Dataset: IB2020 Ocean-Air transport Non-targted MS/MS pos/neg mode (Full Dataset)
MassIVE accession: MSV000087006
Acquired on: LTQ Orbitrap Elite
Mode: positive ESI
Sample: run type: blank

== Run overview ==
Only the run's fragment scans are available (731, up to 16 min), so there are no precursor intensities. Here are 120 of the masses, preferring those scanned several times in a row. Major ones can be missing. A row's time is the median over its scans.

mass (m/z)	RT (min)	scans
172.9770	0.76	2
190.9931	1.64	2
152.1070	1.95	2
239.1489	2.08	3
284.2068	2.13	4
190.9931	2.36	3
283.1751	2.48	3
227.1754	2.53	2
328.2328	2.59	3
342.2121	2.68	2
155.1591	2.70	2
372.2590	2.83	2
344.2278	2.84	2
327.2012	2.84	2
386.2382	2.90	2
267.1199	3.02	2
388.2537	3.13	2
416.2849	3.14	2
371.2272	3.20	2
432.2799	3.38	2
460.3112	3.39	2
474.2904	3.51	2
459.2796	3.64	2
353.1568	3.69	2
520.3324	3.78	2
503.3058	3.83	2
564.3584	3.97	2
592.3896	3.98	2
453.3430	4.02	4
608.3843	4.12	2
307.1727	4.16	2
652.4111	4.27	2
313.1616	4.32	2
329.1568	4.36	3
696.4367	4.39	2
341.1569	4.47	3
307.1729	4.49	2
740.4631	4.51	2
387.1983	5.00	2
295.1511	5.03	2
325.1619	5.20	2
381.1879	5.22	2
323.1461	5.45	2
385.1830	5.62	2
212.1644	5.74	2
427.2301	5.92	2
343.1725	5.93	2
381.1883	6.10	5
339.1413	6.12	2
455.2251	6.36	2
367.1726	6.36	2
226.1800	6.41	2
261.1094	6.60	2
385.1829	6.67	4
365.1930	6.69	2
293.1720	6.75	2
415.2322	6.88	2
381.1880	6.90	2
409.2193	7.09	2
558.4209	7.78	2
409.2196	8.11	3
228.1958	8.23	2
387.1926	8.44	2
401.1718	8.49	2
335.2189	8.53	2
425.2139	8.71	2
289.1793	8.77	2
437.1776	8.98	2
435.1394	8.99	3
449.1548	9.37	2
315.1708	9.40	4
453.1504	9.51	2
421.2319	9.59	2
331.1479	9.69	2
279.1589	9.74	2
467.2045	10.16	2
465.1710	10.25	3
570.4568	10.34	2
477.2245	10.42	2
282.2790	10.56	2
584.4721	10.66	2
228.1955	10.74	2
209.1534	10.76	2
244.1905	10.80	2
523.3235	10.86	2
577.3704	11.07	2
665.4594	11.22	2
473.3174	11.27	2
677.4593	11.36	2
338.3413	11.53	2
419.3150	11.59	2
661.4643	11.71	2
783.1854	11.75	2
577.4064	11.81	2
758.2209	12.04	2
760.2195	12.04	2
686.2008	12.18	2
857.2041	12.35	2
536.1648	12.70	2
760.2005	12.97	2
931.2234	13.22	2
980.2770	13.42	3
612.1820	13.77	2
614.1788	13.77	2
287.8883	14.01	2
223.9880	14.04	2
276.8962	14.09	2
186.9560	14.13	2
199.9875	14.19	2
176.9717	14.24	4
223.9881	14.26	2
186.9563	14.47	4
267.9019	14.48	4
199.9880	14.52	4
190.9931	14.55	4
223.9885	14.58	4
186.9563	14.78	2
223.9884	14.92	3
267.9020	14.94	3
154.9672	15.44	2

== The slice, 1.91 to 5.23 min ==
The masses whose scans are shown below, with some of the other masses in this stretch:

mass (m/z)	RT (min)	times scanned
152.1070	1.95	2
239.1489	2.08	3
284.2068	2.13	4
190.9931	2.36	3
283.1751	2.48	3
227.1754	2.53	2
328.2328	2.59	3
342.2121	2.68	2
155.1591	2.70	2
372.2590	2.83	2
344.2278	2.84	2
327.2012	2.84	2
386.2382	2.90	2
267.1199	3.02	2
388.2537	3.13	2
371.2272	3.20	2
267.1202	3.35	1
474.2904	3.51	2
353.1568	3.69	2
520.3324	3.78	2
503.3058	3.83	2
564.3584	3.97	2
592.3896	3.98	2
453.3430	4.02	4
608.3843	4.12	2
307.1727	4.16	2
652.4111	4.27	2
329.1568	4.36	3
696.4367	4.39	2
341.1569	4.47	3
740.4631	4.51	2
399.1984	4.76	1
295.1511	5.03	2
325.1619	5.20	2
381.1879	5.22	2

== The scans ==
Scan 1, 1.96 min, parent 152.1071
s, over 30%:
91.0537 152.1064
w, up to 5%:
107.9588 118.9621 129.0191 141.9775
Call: Composition C9H14NO+; not identified further. (p = 1.00). Class: Benzene and substituted derivatives.
Peak formulas, by exact mass: m/z 152.1064 C9H14NO+ precursor; m/z 91.0537 C7H7+

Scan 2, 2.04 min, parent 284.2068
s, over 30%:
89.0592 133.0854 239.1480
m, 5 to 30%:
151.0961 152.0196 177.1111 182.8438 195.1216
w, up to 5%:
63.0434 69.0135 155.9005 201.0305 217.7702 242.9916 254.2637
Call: Ion C12H30NO6+, likely [M+NH4]+ of C12H26O6; structure open. (p = 0.90).
Ranked candidates for C12H26O6 [M+NH4]+: 3,6,9,12,15-Pentaoxaheptadecan-1-ol, CCOCCOCCOCCOCCOCCO, p=51%; other, p=49%
Peak formulas, by exact mass: m/z 239.1480 C10H23O6+; m/z 195.1216 C8H19O5+; m/z 151.0961 C6H15O4+; m/z 133.0854 C6H13O3+; m/z 89.0592 C4H9O2+

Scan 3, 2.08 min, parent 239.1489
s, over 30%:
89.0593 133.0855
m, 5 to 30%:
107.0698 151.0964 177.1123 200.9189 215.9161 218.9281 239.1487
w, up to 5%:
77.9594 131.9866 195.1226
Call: Composition C10H23O6+; not identified further. (p = 1.00). Class: Organooxygen compounds. Possibly formed in the source.
Peak formulas, by exact mass: m/z 239.1487 C10H23O6+ precursor; m/z 177.1123 C8H17O4+; m/z 151.0964 C6H15O4+; m/z 133.0855 C6H13O3+; m/z 107.0698 C4H11O3+; m/z 89.0593 C4H9O2+

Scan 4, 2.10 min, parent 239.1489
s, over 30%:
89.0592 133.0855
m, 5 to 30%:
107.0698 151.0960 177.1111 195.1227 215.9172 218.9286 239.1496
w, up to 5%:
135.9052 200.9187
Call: Composition C10H23O6+; not identified further. Possibly formed in the source. (p = 1.00).
Peak formulas, by exact mass: m/z 239.1496 C10H23O6+ precursor; m/z 195.1227 C8H19O5+; m/z 177.1111 C8H17O4+; m/z 151.0960 C6H15O4+; m/z 133.0855 C6H13O3+; m/z 107.0698 C4H11O3+; m/z 89.0592 C4H9O2+

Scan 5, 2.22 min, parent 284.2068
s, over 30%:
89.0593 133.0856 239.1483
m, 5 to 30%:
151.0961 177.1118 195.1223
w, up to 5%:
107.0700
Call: Ion C12H30NO6+, likely [M+NH4]+ of C12H26O6; structure open. (p = 0.92). Class: Organooxygen compounds.
Ranked candidates for C12H26O6 [M+NH4]+: 3,6,9,12,15-Pentaoxaheptadecan-1-ol, CCOCCOCCOCCOCCOCCO, p=52%; other, p=48%
Peak formulas, by exact mass: m/z 239.1483 C10H23O6+; m/z 195.1223 C8H19O5+; m/z 151.0961 C6H15O4+; m/z 133.0856 C6H13O3+; m/z 89.0593 C4H9O2+

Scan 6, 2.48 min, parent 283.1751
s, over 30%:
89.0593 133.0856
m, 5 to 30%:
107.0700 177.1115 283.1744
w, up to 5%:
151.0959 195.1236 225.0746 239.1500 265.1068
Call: C12H26O7, seen as [M+H]+. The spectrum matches Hexaethylene glycol, OCCOCCOCCOCCOCCOCCO (MSI level 2).
Peak formulas, by exact mass: m/z 283.1744 C12H27O7+ precursor; m/z 177.1115 C8H17O4+ (*CCOCCOCCOCCO); m/z 151.0959 C6H15O4+ (*OCCOCCOCCO); m/z 133.0856 C6H13O3+ (*CCOCCOCCO); m/z 89.0593 C4H9O2+ (*CCOCCO)

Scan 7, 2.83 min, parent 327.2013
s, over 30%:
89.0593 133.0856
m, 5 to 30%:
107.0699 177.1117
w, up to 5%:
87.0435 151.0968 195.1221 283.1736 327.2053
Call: Composition C14H31O8+; not identified further. (p = 1.00).
Peak formulas, by exact mass: m/z 177.1117 C8H17O4+; m/z 133.0856 C6H13O3+; m/z 107.0699 C4H11O3+; m/z 89.0593 C4H9O2+

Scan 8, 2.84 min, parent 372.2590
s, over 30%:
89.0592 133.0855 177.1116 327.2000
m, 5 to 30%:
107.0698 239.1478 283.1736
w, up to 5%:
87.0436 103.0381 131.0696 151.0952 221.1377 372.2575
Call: Ion C16H38NO8+, likely [M+NH4]+ of C16H34O8; structure open. (p = 0.95).
Ranked candidates for C16H34O8 [M+NH4]+: CCOCCOCCOCCOCCOCCOCCOCCO, p=20%; other, p=80%
Peak formulas, by exact mass: m/z 372.2575 C16H38NO8+ precursor; m/z 327.2000 C14H31O8+; m/z 283.1736 C12H27O7+; m/z 239.1478 C10H23O6+; m/z 177.1116 C8H17O4+; m/z 133.0855 C6H13O3+; m/z 107.0698 C4H11O3+; m/z 89.0592 C4H9O2+

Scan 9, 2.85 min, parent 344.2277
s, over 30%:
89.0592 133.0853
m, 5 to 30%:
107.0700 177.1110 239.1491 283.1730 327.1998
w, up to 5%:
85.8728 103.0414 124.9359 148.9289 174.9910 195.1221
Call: Best structure, with high confidence: heptaethylene glycol, OCCOCCOCCOCCOCCOCCOCCO (C14H30O8, [M+NH4]+). (p = 0.95).
Ranked candidates for C14H30O8 [M+NH4]+: heptaethylene glycol, OCCOCCOCCOCCOCCOCCOCCO, p=95%; other, p=5%
Peak formulas, by exact mass: m/z 327.1998 C14H31O8+; m/z 239.1491 C10H23O6+ (*OCCOCCOCCOCCOCCO); m/z 177.1110 C8H17O4+ (*CCOCCOCCOCCO); m/z 133.0853 C6H13O3+ (*CCOCCOCCO); m/z 107.0700 C4H11O3+ (*OCCOCCO); m/z 89.0592 C4H9O2+ (*CCOCCO)

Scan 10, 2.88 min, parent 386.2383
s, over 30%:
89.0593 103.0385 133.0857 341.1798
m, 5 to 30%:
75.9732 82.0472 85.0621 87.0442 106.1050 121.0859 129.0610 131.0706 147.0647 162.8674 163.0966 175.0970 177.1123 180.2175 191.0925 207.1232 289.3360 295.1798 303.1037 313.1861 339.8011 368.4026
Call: Ion C16H36NO9+, likely [M+NH4]+ of C16H32O9; structure open. (p = 0.94).
Ranked candidates for C16H32O9 [M+NH4]+: CCOC(=O)COCCOCCOCCOCCOCCOCCO, p=14%; other, p=86%
Peak formulas, by exact mass: m/z 341.1798 C14H29O9+; m/z 191.0925 C11H13NO2+•; m/z 177.1123 C8H17O4+; m/z 163.0966 C7H15O4+; m/z 147.0647 C6H11O4+; m/z 133.0857 C6H13O3+; m/z 131.0706 C6H11O3+; m/z 121.0859 C5H13O3+; m/z 103.0385 C4H7O3+; m/z 89.0593 C4H9O2+; m/z 87.0442 C4H7O2+

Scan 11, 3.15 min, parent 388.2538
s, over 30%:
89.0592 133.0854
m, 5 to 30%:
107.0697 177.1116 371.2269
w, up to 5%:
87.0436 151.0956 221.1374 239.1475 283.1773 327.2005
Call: Best structure, with high confidence: Octaethylene glycol, OCCOCCOCCOCCOCCOCCOCCOCCO (C16H34O9, [M+NH4]+). (p = 0.90). Class: Organooxygen compounds.
Ranked candidates for C16H34O9 [M+NH4]+: Octaethylene glycol, OCCOCCOCCOCCOCCOCCOCCOCCO, p=90%; other, p=10%
Peak formulas, by exact mass: m/z 371.2269 C16H35O9+; m/z 239.1475 C10H23O6+ (*OCCOCCOCCOCCOCCO); m/z 177.1116 C8H17O4+ (*CCOCCOCCOCCO); m/z 133.0854 C6H13O3+ (*CCOCCOCCO); m/z 107.0697 C4H11O3+ (*OCCOCCO); m/z 89.0592 C4H9O2+ (*CCOCCO)

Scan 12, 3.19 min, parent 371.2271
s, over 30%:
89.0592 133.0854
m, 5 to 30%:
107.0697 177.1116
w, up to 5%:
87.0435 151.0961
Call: Elutes with scan 11, and together they fit one molecule, C16H34O9, as [M+NH4]+ there and [M+H]+ here. That would make the ion C16H35O9+.
Peak formulas, by exact mass: m/z 177.1116 C8H17O4+; m/z 133.0854 C6H13O3+; m/z 107.0697 C4H11O3+; m/z 89.0592 C4H9O2+; m/z 87.0435 C4H7O2+

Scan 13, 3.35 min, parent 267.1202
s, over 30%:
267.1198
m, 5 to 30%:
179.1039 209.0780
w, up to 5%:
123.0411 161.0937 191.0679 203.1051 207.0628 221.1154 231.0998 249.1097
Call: Ion C12H20NaO5+, likely [M+Na]+ of C12H20O5; structure open. (p = 0.91).
Peak formulas, by exact mass: m/z 267.1198 C12H20NaO5+ precursor; m/z 249.1097 C12H18NaO4+; m/z 209.0780 C9H14NaO4+; m/z 191.0679 C9H12NaO3+; m/z 179.1039 C9H16NaO2+; m/z 161.0937 C9H14NaO+; m/z 123.0411 C5H8NaO2+

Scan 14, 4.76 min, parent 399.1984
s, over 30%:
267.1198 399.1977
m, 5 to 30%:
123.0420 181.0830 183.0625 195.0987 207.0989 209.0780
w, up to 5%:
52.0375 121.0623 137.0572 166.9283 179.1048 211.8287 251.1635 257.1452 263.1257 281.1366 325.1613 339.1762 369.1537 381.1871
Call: Ion C18H32NaO8+, likely [M+Na]+ of C18H32O8; structure open. (p = 0.97).
Peak formulas, by exact mass: m/z 399.1977 C18H32NaO8+ precursor; m/z 381.1871 C18H30NaO7+; m/z 339.1762 C16H28NaO6+; m/z 325.1613 C15H26NaO6+; m/z 281.1366 C15H21O5+; m/z 267.1198 C12H20NaO5+; m/z 251.1635 C15H23O3+; m/z 209.0780 C9H14NaO4+; m/z 207.0989 C10H16NaO3+; m/z 195.0987 C9H16NaO3+; m/z 183.0625 C7H12NaO4+; m/z 181.0830 C8H14NaO3+; m/z 137.0572 C6H10NaO2+; m/z 123.0420 C5H8NaO2+; m/z 121.0623 C6H10NaO+

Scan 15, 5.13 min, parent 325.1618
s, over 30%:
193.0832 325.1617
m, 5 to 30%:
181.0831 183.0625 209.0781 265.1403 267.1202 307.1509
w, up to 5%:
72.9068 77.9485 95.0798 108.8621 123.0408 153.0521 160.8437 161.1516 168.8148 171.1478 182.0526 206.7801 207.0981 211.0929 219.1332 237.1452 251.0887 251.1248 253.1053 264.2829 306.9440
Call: Ion C15H26NaO6+, likely [M+Na]+ of C15H26O6; structure open. (p = 0.90).
Peak formulas, by exact mass: m/z 325.1617 C15H26NaO6+ precursor; m/z 307.1509 C15H24NaO5+; m/z 267.1202 C12H20NaO5+; m/z 265.1403 C13H22NaO4+; m/z 251.0887 C11H16NaO5+; m/z 237.1452 C12H22NaO3+; m/z 209.0781 C9H14NaO4+; m/z 207.0981 C10H16NaO3+; m/z 193.0832 C9H14NaO3+; m/z 183.0625 C7H12NaO4+; m/z 181.0831 C8H14NaO3+; m/z 153.0521 C6H10NaO3+; m/z 123.0408 C5H8NaO2+

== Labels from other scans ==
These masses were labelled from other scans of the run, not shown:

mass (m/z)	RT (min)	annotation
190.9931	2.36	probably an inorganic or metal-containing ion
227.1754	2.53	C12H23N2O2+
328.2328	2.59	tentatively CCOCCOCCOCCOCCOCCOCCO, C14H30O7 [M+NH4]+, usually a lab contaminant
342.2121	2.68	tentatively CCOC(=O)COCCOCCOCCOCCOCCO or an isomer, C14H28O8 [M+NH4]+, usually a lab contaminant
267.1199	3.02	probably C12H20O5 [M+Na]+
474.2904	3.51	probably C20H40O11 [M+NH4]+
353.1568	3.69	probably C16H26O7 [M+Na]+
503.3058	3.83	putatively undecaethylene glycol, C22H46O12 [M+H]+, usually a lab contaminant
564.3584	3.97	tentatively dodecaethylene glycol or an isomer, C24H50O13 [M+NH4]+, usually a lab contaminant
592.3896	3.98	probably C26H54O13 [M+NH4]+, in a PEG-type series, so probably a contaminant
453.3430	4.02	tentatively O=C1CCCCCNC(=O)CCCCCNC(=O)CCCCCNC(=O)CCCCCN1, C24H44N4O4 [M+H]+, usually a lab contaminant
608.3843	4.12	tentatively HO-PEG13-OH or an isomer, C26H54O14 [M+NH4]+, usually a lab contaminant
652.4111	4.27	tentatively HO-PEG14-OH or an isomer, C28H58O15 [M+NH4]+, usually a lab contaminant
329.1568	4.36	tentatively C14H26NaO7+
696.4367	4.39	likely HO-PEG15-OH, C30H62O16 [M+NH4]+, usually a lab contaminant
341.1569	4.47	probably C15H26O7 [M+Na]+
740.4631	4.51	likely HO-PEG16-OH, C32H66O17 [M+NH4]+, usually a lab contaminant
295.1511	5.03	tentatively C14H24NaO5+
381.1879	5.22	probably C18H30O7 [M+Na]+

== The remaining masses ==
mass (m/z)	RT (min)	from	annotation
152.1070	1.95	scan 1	C9H14NO+
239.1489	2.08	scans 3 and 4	C10H23O6+, in a PEG-type series, so probably a contaminant
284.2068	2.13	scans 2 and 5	probably C12H26O6 [M+NH4]+, in a PEG-type series, so probably a contaminant
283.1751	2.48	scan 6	putatively Hexaethylene glycol, C12H26O7 [M+H]+, usually a lab contaminant
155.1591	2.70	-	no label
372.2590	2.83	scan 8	probably C16H34O8 [M+NH4]+, in a PEG-type series, so probably a contaminant
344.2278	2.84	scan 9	heptaethylene glycol, C14H30O8 [M+NH4]+, usually a lab contaminant
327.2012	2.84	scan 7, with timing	probably [M+H]+ of the molecule that gives 344.2278 (heptaethylene glycol), usually a lab contaminant
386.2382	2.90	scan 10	probably C16H32O9 [M+NH4]+
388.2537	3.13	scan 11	Octaethylene glycol, C16H34O9 [M+NH4]+, usually a lab contaminant
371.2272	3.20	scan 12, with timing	probably [M+H]+ of the molecule that gives 388.2537 (Octaethylene glycol), usually a lab contaminant
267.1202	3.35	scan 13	probably C12H20O5 [M+Na]+
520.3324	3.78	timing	probably [M+NH4]+ of the molecule that gives 503.3058 (putatively undecaethylene glycol), usually a lab contaminant
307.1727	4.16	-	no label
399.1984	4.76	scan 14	probably C18H32O8 [M+Na]+
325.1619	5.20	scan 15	probably C15H26O6 [M+Na]+

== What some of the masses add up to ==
- At 2.84 min, 2 masses probably come from one molecule, heptaethylene glycol (C14H30O8), usually a lab contaminant: 344.2278 [M+NH4]+ and 327.2012 [M+H]+.
- At 3.13 min, 2 masses probably come from one molecule, Octaethylene glycol (C16H34O9), usually a lab contaminant: 388.2537 [M+NH4]+ and 371.2272 [M+H]+.
- At 3.83 min, 2 masses probably come from one molecule, putatively undecaethylene glycol (C22H46O12), usually a lab contaminant: 503.3058 [M+H]+ and 520.3324 [M+NH4]+.